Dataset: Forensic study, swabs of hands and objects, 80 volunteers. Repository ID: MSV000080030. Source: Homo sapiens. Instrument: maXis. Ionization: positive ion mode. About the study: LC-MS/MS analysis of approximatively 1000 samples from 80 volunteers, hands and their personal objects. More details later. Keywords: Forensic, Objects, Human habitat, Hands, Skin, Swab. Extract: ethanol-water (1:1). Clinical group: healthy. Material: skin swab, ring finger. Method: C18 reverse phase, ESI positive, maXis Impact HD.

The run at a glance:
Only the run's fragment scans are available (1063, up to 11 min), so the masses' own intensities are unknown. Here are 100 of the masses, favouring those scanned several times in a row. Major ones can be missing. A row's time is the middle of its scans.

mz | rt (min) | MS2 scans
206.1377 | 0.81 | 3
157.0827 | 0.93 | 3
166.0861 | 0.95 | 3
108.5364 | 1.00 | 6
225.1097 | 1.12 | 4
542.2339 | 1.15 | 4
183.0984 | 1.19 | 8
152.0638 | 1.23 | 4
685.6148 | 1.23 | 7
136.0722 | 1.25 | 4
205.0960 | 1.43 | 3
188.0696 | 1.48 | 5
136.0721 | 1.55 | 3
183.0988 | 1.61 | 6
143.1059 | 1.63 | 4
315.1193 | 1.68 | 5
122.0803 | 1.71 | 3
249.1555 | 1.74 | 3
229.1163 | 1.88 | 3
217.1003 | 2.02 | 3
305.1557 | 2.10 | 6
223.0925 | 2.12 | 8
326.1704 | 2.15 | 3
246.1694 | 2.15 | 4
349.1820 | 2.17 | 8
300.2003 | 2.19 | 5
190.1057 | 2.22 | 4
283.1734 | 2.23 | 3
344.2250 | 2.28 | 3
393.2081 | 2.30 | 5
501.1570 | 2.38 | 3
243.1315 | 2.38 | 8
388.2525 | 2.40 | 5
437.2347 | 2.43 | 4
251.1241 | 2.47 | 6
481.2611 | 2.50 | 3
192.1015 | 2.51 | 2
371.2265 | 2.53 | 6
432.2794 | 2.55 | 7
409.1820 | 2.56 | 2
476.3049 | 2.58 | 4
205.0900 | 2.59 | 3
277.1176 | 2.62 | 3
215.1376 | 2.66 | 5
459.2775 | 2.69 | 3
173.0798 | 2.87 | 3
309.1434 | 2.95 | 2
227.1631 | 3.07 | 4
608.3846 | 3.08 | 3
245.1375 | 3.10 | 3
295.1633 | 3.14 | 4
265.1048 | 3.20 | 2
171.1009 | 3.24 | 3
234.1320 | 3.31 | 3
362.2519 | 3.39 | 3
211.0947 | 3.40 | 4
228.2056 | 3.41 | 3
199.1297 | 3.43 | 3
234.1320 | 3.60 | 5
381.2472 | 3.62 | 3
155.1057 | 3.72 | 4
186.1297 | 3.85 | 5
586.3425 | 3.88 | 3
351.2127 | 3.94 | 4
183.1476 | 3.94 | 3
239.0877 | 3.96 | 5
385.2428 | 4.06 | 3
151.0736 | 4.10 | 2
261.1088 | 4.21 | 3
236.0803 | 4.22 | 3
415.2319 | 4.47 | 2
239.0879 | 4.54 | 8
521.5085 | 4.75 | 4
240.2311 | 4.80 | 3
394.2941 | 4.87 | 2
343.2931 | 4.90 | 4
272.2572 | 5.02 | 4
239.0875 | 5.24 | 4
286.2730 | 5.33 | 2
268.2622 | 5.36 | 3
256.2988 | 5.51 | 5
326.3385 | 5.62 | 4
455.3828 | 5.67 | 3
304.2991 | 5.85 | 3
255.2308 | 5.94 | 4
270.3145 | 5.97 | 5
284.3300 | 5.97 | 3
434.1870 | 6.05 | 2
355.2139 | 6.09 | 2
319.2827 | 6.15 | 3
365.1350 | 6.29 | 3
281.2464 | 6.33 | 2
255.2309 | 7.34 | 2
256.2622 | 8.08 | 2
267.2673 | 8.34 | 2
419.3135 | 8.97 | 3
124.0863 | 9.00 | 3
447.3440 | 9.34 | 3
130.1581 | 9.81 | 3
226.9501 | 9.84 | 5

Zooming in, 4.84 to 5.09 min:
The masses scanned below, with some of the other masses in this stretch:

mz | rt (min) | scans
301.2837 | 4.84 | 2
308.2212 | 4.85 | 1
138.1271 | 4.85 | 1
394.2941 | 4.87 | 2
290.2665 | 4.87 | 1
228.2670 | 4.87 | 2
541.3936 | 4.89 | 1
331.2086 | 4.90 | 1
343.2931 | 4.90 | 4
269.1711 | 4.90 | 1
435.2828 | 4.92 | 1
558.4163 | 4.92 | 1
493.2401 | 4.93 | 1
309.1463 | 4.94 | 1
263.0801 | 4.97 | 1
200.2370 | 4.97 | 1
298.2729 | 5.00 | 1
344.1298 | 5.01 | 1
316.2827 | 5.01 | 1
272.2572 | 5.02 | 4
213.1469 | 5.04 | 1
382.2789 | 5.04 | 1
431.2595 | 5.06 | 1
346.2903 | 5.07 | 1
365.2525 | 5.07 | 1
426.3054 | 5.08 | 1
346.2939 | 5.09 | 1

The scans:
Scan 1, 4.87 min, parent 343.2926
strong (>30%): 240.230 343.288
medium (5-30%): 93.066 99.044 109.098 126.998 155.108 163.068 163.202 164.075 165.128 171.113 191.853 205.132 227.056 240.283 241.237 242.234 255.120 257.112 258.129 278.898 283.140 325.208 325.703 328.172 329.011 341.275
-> The ion is C19H39N2O3+. This scan alone may not settle the call. Some main peaks are unassigned, so the spectrum may be mixed.

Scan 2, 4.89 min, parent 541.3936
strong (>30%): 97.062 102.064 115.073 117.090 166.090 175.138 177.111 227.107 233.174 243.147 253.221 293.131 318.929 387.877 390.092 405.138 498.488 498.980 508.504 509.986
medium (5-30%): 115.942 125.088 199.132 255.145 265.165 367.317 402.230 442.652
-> Tentative composition C27H57O10+. Some main peaks are unassigned, so the spectrum may be mixed.

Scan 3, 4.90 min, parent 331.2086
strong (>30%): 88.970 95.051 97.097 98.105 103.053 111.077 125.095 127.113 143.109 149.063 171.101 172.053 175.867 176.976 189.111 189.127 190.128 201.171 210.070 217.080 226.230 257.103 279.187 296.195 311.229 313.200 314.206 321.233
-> Tentative composition C17H31O6+. This scan alone may not settle the call. Some main peaks are unassigned, so the spectrum may be mixed.

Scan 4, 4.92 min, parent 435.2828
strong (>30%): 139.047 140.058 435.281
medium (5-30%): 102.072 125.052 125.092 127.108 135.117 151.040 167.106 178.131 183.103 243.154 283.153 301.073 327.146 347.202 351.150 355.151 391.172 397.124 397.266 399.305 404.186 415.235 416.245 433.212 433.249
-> Tentative composition C24H39N2O5+. This scan alone may not settle the call.

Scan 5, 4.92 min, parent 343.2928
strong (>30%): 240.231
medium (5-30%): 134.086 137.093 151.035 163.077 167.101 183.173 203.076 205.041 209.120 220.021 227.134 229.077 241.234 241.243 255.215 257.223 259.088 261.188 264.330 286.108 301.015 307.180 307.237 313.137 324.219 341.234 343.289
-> The ion is C19H39N2O3+. This scan alone may not settle the call. Some main peaks are unassigned, so the spectrum may be mixed.

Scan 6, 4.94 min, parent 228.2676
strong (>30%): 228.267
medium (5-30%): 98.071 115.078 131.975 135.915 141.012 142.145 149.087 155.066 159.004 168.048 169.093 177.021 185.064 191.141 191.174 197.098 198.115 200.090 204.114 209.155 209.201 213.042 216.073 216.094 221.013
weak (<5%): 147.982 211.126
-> Tentative composition C15H34N+.

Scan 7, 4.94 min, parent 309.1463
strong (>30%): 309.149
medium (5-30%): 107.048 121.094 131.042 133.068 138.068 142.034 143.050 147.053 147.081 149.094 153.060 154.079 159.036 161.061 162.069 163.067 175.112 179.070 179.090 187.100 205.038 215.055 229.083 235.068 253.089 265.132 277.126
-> Tentative composition C20H21O3+. This scan alone may not settle the call. Some main peaks are unassigned, so the spectrum may be mixed.

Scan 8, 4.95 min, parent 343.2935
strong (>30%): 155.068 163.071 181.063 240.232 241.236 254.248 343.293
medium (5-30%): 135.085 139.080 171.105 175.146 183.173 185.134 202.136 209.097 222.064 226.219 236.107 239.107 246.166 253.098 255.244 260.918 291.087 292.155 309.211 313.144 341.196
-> Tentative composition C19H39N2O3+. Some main peaks are unassigned, so the spectrum may be mixed.

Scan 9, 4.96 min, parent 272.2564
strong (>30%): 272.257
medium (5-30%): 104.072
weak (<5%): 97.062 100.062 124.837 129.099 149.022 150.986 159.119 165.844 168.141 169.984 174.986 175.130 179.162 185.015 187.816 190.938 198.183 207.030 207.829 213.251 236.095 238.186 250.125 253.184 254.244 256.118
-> Tentative composition C16H34NO2+.

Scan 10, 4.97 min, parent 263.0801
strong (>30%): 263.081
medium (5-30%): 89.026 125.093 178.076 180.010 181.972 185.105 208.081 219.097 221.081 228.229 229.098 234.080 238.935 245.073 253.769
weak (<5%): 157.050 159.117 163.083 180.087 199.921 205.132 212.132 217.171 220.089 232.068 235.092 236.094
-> Tentative composition C16H11N2O2+.

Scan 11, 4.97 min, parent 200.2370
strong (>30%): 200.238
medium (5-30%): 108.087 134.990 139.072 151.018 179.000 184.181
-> Tentative composition C13H30N+.

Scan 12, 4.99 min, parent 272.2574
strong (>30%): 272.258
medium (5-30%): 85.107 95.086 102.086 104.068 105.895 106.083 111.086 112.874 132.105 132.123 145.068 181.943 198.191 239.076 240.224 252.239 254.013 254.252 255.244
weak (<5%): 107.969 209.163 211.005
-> The ion is C16H34NO2+.

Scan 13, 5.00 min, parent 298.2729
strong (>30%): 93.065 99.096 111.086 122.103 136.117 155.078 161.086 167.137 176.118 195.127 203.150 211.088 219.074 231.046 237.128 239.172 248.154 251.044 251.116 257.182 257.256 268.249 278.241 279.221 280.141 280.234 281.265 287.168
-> Tentative composition C18H36NO2+. Some main peaks are unassigned, so the spectrum may be mixed.

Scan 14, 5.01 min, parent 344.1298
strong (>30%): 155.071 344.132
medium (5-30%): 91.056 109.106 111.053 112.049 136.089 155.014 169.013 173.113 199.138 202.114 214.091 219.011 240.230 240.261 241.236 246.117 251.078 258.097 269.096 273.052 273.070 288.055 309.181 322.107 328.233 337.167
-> Fragments with one fitting formula: 155.071 C8H11O3+, 112.049 C4H6N3O+.

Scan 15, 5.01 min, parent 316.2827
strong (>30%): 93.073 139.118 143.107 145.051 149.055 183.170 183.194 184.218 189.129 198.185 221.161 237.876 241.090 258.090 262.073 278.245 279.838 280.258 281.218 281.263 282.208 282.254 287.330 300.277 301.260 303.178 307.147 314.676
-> Tentative composition C18H38NO3+. Some main peaks are unassigned, so the spectrum may be mixed.

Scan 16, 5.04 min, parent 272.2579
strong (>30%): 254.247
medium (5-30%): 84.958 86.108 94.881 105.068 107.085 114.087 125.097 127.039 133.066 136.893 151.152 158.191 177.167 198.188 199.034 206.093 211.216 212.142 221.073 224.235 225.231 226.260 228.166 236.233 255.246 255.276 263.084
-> Likely formula C16H33NO2 ([M+H]+, ion C16H34NO2+). Confidence 0.79.
Peak formulas, by exact mass:
- 107.085 = C8H11+
- 158.191 = C10H24N+
- 224.235 = C15H30N+
- 254.247 = C16H32NO+

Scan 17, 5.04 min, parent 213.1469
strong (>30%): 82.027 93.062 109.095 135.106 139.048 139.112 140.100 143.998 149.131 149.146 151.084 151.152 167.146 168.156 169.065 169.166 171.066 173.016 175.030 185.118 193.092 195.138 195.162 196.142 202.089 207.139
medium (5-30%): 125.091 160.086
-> Tentative composition C12H21O3+. Some main peaks are unassigned, so the spectrum may be mixed.

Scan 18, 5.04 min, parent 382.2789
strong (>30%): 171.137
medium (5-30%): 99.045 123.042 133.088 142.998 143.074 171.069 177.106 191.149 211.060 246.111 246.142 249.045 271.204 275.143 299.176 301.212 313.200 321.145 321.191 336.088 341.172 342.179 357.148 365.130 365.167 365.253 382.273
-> Likely formula C18H36O7 ([M+NH4]+, ion C18H40NO7+). This scan alone may not settle the call. Confidence 0.90.
Structure candidates for C18H36O7 [M+NH4]+, most likely first:
- CCCCCCCC(=O)OCCOCCOCCOCCOCCO 0.42
- other 0.58
Peak formulas, by exact mass:
- 99.045 = C5H7O2+
- 171.137 = C10H19O2+
- 365.253 = C18H37O7+

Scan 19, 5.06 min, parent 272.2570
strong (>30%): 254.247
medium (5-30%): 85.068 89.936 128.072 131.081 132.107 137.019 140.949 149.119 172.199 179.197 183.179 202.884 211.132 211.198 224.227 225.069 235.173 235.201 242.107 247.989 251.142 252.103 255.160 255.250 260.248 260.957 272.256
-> The ion is C16H34NO2+. Some main peaks are unassigned, so the spectrum may be mixed.

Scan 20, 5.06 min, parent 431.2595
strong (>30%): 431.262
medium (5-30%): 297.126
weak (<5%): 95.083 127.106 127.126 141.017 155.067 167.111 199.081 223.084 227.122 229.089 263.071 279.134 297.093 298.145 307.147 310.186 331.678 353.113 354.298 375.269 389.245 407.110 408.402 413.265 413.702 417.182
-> Tentative composition C20H40NaO8+. This ion alone may not settle the call.

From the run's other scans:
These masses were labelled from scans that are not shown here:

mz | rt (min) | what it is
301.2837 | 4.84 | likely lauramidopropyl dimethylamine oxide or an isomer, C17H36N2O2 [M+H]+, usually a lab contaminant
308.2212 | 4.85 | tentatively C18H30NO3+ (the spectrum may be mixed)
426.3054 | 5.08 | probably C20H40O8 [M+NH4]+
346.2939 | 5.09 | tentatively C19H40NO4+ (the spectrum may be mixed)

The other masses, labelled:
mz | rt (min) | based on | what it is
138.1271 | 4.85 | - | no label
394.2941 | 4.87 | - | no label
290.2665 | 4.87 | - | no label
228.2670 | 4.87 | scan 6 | tentatively C15H34N+
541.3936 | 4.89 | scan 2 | tentatively C27H57O10+ (the spectrum may be mixed)
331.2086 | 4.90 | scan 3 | tentatively C17H31O6+ (the spectrum may be mixed)
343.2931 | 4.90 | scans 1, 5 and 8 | probably C19H39N2O3+ (the spectrum may be mixed)
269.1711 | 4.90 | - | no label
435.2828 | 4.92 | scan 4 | tentatively C24H39N2O5+
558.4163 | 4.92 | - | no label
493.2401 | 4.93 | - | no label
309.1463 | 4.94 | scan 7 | tentatively C20H21O3+ (the spectrum may be mixed)
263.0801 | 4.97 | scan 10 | tentatively C16H11N2O2+
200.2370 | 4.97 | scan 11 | tentatively C13H30N+
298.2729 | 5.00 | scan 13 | tentatively C18H36NO2+ (the spectrum may be mixed)
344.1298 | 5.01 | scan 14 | no label
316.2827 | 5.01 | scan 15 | tentatively C18H38NO3+ (the spectrum may be mixed)
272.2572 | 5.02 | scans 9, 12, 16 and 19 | probably C16H33NO2 [M+H]+
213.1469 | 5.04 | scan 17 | tentatively C12H21O3+ (the spectrum may be mixed)
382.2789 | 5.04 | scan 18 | probably C18H36O7 [M+NH4]+
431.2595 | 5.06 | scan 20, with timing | probably [M+Na]+ of the molecule that gives 426.3054 (C20H40O8)
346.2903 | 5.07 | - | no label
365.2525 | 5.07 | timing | probably [M+H]+ of the molecule that gives 382.2789 (C18H36O7)

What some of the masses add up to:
- At 5.04 min, 2 masses probably come from one molecule, C18H36O7: 382.2789 [M+NH4]+ and 365.2525 [M+H]+.
- At 5.08 min, 2 masses probably come from one molecule, C20H40O8: 426.3054 [M+NH4]+ and 431.2595 [M+Na]+.